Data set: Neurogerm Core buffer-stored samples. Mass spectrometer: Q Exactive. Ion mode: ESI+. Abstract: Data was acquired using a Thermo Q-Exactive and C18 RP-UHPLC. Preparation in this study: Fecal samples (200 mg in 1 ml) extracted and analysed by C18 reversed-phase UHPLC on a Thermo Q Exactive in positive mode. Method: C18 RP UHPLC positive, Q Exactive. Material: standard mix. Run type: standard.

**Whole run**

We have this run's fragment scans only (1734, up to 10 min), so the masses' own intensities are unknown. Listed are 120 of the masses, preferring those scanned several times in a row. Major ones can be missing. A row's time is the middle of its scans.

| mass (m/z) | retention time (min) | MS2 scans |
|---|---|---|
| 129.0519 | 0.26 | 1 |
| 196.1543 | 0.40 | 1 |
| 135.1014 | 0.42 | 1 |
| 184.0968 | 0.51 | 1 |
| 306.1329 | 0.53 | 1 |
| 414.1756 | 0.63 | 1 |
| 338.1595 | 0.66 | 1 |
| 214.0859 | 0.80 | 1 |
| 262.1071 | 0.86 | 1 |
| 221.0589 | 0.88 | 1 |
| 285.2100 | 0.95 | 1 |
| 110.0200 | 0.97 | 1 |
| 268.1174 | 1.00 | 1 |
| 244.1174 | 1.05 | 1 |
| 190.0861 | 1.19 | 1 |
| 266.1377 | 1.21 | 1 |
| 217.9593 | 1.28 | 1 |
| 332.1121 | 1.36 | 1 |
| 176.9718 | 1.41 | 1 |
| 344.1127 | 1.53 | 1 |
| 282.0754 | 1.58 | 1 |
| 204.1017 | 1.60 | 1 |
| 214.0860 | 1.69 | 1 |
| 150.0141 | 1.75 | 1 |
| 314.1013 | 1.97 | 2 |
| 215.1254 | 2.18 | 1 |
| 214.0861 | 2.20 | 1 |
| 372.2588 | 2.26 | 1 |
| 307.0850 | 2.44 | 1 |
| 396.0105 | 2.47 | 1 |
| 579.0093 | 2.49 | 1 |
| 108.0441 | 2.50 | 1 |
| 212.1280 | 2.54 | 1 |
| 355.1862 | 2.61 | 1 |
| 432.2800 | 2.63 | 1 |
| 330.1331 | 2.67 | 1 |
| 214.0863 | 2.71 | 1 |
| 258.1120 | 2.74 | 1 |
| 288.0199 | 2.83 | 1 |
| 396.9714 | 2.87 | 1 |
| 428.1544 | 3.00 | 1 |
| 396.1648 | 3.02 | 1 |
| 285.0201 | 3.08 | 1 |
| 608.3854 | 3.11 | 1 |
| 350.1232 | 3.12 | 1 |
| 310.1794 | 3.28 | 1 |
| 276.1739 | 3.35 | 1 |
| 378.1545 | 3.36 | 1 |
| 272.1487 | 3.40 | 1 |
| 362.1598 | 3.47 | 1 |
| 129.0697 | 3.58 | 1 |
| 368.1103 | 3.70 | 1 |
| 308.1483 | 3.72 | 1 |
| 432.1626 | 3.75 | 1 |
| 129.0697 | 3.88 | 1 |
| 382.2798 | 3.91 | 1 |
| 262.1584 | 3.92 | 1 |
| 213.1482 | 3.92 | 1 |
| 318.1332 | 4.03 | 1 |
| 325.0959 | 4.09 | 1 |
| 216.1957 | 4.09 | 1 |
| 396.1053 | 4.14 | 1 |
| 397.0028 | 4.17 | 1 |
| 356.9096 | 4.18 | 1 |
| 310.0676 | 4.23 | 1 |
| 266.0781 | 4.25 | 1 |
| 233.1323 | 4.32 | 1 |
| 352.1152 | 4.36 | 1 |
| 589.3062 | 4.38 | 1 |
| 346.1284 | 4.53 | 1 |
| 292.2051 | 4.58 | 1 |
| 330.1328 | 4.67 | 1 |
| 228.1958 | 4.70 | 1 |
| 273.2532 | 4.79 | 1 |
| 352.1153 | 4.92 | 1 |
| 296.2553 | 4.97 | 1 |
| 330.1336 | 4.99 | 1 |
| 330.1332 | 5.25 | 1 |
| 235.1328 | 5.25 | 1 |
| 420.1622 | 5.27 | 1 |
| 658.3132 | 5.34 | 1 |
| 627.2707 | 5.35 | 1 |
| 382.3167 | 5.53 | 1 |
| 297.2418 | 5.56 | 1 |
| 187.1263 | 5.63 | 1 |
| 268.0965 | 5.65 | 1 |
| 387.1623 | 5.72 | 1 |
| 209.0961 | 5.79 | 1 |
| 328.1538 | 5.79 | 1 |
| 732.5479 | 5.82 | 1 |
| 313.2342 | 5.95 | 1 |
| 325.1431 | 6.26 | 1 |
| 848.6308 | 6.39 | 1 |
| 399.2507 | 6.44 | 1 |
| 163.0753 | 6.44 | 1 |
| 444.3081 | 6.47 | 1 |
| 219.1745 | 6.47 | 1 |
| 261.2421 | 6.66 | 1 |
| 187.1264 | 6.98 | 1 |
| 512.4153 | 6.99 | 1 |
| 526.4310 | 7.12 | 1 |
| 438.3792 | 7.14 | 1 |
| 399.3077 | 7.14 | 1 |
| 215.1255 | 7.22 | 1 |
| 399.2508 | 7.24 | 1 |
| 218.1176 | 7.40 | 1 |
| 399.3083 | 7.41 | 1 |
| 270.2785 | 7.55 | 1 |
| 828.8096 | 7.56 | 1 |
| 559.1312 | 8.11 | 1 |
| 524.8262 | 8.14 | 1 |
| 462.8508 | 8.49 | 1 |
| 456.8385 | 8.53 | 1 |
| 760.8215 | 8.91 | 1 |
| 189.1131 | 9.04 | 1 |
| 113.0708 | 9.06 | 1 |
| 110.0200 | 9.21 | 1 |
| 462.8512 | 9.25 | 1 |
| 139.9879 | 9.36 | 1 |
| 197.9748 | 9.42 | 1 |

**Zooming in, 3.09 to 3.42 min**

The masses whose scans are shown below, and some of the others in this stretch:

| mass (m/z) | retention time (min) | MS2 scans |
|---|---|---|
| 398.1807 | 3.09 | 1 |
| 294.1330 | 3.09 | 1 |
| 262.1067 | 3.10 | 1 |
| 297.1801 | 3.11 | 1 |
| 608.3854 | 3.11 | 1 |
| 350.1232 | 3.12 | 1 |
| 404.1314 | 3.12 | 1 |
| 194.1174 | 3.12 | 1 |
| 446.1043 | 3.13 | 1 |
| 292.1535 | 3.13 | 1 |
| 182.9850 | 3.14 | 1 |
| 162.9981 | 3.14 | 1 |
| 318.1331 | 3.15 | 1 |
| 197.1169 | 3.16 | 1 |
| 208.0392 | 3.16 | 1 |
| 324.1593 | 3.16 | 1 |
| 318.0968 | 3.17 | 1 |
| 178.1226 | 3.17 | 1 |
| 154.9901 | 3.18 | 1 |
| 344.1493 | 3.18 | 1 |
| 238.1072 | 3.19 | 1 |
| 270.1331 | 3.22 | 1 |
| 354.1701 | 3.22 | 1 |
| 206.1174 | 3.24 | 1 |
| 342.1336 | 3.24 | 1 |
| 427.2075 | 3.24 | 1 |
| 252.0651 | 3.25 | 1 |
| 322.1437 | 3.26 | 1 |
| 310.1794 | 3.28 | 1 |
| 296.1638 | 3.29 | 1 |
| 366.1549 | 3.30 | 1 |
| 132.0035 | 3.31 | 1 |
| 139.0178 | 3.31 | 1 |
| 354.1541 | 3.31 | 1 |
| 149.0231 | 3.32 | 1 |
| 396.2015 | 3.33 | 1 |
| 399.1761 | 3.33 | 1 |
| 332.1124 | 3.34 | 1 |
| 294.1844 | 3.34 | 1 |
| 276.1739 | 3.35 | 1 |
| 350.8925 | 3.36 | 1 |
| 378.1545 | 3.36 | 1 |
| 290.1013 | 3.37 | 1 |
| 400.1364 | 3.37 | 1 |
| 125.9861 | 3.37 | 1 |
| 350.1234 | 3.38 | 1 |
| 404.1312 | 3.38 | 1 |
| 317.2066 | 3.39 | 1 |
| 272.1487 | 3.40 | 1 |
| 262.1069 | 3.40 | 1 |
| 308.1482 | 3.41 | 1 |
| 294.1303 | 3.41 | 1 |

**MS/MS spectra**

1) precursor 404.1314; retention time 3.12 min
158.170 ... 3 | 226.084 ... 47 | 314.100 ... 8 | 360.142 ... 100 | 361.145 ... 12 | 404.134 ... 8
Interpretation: Best ion formula, uncertain: C18H23NNaO8+. (p = 0.58).
Peak formulas, by exact mass: 404.134 C18H23NNaO8+ precursor; 360.142 C17H23NNaO6+; 314.100 C15H17NNaO5+; 226.084 C12H13NNaO2+

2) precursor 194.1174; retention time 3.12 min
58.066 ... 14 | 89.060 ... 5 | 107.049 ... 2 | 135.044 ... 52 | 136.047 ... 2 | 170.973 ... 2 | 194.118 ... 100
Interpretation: [M]+ of C11H16NO2; a weak lead is (4-carboxyphenyl)methyl-trimethylazanium, C[N+](C)(C)Cc1ccc(C(=O)O)cc1 or something close to it. (p = 0.52).
Ranked candidates for C11H16NO2 [M]+: 0.34 (4-carboxyphenyl)methyl-trimethylazanium, C[N+](C)(C)Cc1ccc(C(=O)O)cc1; 0.06 (3-carboxyphenyl)methyl-trimethylazanium, C[N+](C)(C)Cc1cccc(C(=O)O)c1; 0.60 not listed
Peak formulas, by exact mass: 194.118 C11H16NO2+ precursor; 135.044 C8H7O2+; 107.049 C7H7O+; 58.066 C3H8N+

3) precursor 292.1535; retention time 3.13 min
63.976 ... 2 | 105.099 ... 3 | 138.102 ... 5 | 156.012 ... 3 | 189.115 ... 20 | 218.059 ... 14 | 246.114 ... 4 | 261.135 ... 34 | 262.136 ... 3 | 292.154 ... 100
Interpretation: Tentative formulas, best first: C16H22NO4+ 0.73. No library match.

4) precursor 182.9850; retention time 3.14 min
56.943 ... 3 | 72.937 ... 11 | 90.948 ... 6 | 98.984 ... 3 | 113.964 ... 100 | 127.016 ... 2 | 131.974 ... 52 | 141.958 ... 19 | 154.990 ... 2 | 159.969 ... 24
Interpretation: Reads as inorganic or metal-containing ion. (p = 0.80)

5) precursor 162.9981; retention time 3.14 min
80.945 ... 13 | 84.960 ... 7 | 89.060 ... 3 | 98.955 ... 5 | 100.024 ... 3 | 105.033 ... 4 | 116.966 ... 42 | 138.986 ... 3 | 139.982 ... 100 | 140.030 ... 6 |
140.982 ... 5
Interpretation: Reads as inorganic or metal-containing ion. (p = 0.80)

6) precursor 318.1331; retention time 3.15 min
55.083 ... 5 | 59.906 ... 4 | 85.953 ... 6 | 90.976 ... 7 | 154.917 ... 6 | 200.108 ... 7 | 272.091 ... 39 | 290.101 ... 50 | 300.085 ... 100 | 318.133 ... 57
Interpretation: Best ion formula, uncertain: C17H20NO5+. This scan alone may not settle the call.

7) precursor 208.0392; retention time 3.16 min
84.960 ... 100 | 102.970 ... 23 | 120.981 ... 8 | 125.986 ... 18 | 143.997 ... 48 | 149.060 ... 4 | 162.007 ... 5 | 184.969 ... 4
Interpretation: Reads as calcium adduct ion (CaC7H10N3O2+). (p = 0.80)

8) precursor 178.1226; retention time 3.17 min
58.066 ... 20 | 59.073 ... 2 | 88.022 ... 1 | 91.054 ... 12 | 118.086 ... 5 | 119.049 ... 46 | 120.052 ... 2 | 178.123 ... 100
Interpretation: Ion formula C11H16NO+; adduct and structure open. (p = 1.00).
Ranked candidates for C11H16NO [M]+: 0.34 (3-formylphenyl)methyl-trimethylazanium, C[N+](C)(C)Cc1cccc(C=O)c1; 0.27 (2-formylphenyl)methyl-trimethylazanium, C[N+](C)(C)Cc1ccccc1C=O; 0.16 trimethyl(phenacyl)azanium, C[N+](C)(C)CC(=O)c1ccccc1; 0.04 (4-formylphenyl)methyl-trimethylazanium, C[N+](C)(C)Cc1ccc(C=O)cc1; 0.19 not listed
Peak formulas, by exact mass: 178.123 C11H16NO+ precursor; 119.049 C8H7O+; 91.054 C7H7+; 58.066 C3H8N+

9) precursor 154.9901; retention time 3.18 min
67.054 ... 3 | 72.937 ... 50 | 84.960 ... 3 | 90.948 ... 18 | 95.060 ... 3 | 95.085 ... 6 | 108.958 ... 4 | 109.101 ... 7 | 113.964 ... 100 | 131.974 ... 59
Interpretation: Reads as inorganic or metal-containing ion. (p = 0.80)

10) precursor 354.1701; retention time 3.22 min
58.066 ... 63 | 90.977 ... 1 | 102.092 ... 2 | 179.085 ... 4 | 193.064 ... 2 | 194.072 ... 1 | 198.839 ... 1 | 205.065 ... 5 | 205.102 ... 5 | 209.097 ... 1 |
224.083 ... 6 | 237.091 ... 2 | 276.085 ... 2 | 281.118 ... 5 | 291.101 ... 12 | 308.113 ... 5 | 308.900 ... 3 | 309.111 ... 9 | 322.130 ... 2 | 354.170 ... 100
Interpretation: Best ion formula, uncertain: C21H24NO4+. (p = 0.81).
Peak formulas, by exact mass: 354.170 C21H24NO4+ precursor; 309.111 C19H17O4+; 291.101 C19H15O3+; 281.118 C18H17O3+; 205.102 C16H13+; 205.065 C15H9O+; 179.085 C14H11+; 58.066 C3H8N+

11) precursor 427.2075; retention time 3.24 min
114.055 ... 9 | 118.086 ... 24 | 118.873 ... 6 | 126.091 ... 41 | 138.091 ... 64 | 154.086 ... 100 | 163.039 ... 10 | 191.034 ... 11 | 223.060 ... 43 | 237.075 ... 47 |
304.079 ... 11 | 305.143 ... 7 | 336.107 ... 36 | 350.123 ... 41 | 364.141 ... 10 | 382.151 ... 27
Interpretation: Losses from the precursor: C2H7N to 382.151. By mass alone: 118.086 C5H12NO2+, 114.055 C5H8NO2+. Tentative formulas, best first: C20H31N2O8+ 0.24. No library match.

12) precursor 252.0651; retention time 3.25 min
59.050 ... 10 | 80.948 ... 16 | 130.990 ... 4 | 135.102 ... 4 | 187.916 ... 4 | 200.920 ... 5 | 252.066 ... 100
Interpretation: Best ion formula, uncertain: C15H10NO3+. May be an in-source fragment.

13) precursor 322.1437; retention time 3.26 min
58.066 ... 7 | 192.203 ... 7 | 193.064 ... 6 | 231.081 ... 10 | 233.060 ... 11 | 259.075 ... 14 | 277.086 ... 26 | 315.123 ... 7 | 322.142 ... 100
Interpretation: Losses from the precursor: C2H7N to 277.086, C3H9NO2 to 231.081. Tentative formulas, best first: C20H20NO3+ 0.85. Under C20H20NO3+: assigned product ions: 277.086 C18H13O3+, 259.075 C18H11O2+, 233.060 C16H9O2+, 231.081 C17H11O+, 193.064 C14H9O+, 58.066 C3H8N+. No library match.

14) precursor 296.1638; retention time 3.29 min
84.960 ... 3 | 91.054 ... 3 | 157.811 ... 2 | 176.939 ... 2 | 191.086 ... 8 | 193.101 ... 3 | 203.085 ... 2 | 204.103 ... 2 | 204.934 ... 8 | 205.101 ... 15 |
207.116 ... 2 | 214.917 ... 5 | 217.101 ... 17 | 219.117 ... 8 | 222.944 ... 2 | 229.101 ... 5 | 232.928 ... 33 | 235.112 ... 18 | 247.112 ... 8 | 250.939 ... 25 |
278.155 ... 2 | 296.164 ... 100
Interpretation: Losses from the precursor: C3H9NO2 to 205.101. By mass alone: 91.054 C7H7+. Formula: undetermined. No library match.

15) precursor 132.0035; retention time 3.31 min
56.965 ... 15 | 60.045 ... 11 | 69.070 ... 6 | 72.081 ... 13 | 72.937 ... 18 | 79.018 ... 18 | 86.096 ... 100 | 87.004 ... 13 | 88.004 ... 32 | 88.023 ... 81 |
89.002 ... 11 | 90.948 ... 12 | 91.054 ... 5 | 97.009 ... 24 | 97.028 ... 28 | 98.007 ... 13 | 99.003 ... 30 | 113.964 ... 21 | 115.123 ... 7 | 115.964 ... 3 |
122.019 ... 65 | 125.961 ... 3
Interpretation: Formula: undetermined. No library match.

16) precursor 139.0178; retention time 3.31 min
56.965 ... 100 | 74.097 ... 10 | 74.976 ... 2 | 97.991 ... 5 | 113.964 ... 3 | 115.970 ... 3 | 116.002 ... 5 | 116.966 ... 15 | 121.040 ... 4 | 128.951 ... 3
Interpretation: Reads as inorganic or metal-containing ion. (p = 0.80)

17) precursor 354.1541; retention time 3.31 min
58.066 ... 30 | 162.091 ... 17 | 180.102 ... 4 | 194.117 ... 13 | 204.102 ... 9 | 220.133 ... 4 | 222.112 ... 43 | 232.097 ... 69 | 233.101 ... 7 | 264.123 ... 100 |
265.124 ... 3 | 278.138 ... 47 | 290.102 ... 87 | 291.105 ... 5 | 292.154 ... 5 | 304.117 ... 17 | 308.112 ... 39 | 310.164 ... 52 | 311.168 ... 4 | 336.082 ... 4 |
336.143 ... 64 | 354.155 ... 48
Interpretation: Likely formula C17H23NO7 ([M+H]+, ion C17H24NO7+). (p = 0.85).
Peak formulas, by exact mass: 354.155 C17H24NO7+ precursor; 336.143 C17H22NO6+; 310.164 C16H24NO5+; 308.112 C15H18NO6+; 304.117 C16H18NO5+; 292.154 C16H22NO4+; 290.102 C15H16NO5+; 278.138 C15H20NO4+; 264.123 C14H18NO4+; 232.097 C13H14NO3+; 222.112 C12H16NO3+; 220.133 C13H18NO2+; 204.102 C12H14NO2+; 194.117 C11H16NO2+; 180.102 C10H14NO2+; 162.091 C10H12NO+; 58.066 C3H8N+

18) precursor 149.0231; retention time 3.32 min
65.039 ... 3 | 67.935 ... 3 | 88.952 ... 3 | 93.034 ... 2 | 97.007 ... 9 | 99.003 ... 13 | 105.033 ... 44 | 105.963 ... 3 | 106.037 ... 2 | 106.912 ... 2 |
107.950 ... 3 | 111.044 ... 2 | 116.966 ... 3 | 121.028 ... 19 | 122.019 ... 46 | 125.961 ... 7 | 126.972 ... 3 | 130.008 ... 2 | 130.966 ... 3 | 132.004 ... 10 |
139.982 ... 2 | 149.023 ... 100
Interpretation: Ion formula C8H5O3+; adduct and structure open. This scan alone may not settle the call.

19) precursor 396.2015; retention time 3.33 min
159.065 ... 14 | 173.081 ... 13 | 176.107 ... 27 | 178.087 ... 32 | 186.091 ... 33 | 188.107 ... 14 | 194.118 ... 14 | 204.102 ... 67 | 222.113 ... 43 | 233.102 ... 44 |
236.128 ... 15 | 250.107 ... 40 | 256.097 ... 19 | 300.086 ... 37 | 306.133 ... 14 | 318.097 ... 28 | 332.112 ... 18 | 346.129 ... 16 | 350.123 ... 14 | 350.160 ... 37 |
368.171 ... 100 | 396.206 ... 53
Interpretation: Reads as calcium adduct ion (CaC16H36O8+). (p = 0.60)

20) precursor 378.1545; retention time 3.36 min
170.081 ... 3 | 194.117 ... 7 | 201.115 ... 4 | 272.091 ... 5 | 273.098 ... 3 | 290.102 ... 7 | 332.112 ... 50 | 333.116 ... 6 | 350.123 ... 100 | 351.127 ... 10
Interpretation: Best ion formula, uncertain: C19H24NO7+. (p = 0.75).
Peak formulas, by exact mass: 350.123 C17H20NO7+; 332.112 C17H18NO6+; 290.102 C15H16NO5+; 272.091 C15H14NO4+; 194.117 C11H16NO2+

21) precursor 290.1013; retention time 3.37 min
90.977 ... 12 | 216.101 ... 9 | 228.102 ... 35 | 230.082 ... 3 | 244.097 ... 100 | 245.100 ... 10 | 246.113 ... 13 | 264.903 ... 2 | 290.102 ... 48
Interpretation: Best ion formula, uncertain: C13H17NNaO5+. Another ion of the same compound would help confirm this.

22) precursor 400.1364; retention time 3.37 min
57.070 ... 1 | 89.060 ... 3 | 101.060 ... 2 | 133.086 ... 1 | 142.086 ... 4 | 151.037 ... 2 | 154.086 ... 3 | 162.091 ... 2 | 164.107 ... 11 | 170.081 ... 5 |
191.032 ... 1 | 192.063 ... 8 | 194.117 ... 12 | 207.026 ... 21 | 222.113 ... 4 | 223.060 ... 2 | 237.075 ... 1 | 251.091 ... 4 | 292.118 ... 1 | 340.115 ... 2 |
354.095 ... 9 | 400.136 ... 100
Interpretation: Best ion formula, uncertain: C19H23NNaO7+. Another ion of the same compound would help confirm this. (p = 0.74).
Peak formulas, by exact mass: 400.136 C19H23NNaO7+ precursor; 354.095 C17H17NNaO6+; 340.115 C17H19NNaO5+; 292.118 C15H18NO5+; 251.091 C13H15O5+; 237.075 C12H13O5+; 223.060 C11H11O5+; 222.113 C12H16NO3+; 207.026 C8H8NaO5+; 194.117 C11H16NO2+; 192.063 C8H11NNaO3+; 191.032 C8H8NaO4+; 170.081 C8H12NO3+; 164.107 C10H14NO+; 162.091 C10H12NO+; 154.086 C8H12NO2+; 151.037 C6H8NaO3+; 142.086 C7H12NO2+; 133.086 C6H13O3+; 101.060 C5H9O2+; 89.060 C4H9O2+; 57.070 C4H9+

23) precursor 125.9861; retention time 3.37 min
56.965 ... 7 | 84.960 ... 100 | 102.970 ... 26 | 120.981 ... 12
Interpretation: Reads as calcium adduct ion (CaC3H4NO2+). (p = 0.65)

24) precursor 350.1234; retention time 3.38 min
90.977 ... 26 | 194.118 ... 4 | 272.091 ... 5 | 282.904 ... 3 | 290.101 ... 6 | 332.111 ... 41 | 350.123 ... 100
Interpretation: Best ion formula, uncertain: C17H20NO7+. Another ion of the same compound would help confirm this. (p = 0.87).
Peak formulas, by exact mass: 350.123 C17H20NO7+ precursor; 332.111 C17H18NO6+; 290.101 C15H16NO5+; 272.091 C15H14NO4+; 194.118 C11H16NO2+

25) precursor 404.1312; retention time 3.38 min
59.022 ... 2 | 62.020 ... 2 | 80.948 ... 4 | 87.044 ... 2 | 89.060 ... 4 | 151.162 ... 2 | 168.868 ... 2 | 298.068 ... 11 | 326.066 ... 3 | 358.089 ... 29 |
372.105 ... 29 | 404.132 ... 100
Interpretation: Losses from the precursor: CH4O to 372.105, C2H6O to 358.089. By mass alone: 89.060 C4H9O2+, 87.044 C4H7O2+. Tentative formulas, best first: C24H22NO3S+ 0.28; C18H23NNaO8+ 0.19; C13H27NO11P+ 0.09. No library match.

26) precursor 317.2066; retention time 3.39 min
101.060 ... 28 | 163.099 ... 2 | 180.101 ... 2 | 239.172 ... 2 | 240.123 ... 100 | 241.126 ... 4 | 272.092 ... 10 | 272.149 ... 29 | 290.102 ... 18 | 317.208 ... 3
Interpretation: Losses from the precursor: C2H7N to 272.149. Tentative formulas, best first: C15H29N2O5+ 0.33. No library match.

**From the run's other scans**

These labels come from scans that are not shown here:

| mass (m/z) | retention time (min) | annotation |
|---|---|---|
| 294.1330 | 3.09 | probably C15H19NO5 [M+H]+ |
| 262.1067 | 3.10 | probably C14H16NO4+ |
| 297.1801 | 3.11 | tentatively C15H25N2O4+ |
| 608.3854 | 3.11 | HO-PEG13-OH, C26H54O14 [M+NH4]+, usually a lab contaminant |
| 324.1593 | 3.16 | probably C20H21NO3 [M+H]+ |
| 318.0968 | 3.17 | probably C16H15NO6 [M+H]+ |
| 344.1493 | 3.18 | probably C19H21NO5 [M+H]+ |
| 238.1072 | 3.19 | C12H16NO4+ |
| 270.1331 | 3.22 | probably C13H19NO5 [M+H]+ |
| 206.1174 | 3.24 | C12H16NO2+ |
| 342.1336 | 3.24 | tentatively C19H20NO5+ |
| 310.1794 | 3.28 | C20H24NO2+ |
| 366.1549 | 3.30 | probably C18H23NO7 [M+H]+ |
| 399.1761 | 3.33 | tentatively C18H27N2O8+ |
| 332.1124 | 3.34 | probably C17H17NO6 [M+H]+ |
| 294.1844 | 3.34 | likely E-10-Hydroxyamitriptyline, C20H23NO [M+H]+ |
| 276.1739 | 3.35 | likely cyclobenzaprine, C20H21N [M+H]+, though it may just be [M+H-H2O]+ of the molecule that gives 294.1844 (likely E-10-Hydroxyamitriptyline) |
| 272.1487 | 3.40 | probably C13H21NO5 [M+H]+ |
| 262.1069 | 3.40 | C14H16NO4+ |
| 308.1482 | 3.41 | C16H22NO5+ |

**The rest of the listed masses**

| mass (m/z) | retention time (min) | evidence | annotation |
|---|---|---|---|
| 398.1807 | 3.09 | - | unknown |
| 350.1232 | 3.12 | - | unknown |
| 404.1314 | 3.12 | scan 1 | tentatively C18H23NNaO8+ |
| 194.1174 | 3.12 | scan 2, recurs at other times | tentatively (4-carboxyphenyl)methyl-trimethylazanium or an isomer, C11H16NO2 [M]+, usually a lab contaminant (perhaps background, or a peak's tail) |
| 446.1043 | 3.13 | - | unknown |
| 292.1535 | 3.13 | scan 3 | unknown |
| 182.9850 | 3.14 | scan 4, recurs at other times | probably an inorganic or metal-containing ion (perhaps background, or a peak's tail) |
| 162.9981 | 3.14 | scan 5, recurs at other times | probably an inorganic or metal-containing ion (perhaps background, or a peak's tail) |
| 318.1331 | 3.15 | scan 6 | tentatively C17H20NO5+ |
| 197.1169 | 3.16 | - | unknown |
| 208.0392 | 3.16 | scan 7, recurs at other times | probably a calcium adduct ion (perhaps background, or a peak's tail) |
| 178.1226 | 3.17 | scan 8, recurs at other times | C11H16NO+ (perhaps background, or a peak's tail) |
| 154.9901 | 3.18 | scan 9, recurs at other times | probably an inorganic or metal-containing ion (perhaps background, or a peak's tail) |
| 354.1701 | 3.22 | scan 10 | tentatively C21H24NO4+ |
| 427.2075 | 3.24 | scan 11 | unknown |
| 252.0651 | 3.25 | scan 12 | tentatively C15H10NO3+ |
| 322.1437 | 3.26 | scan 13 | unknown |
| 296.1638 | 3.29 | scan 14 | unknown |
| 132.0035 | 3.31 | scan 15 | unknown |
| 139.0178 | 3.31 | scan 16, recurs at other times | probably an inorganic or metal-containing ion (perhaps background, or a peak's tail) |
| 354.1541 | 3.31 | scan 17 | probably C17H23NO7 [M+H]+ |
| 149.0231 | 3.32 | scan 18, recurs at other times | probably C8H5O3+ (perhaps background, or a peak's tail) |
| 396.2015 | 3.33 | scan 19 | probably a calcium adduct ion |
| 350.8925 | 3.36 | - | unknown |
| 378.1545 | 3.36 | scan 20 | tentatively C19H24NO7+ |
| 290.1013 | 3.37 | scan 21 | tentatively C13H17NNaO5+ |
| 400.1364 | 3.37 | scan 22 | tentatively C19H23NNaO7+ |
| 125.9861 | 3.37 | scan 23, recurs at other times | probably a calcium adduct ion (perhaps background, or a peak's tail) |
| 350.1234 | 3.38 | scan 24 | tentatively C17H20NO7+ |
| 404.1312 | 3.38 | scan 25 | unknown |
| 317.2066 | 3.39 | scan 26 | unknown |
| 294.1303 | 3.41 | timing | probably [M+Na]+ of the molecule that gives 272.1487 (C13H21NO5) |

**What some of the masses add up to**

- At 3.40 min, 2 masses probably come from one molecule, C13H21NO5: 272.1487 [M+H]+ and 294.1303 [M+Na]+.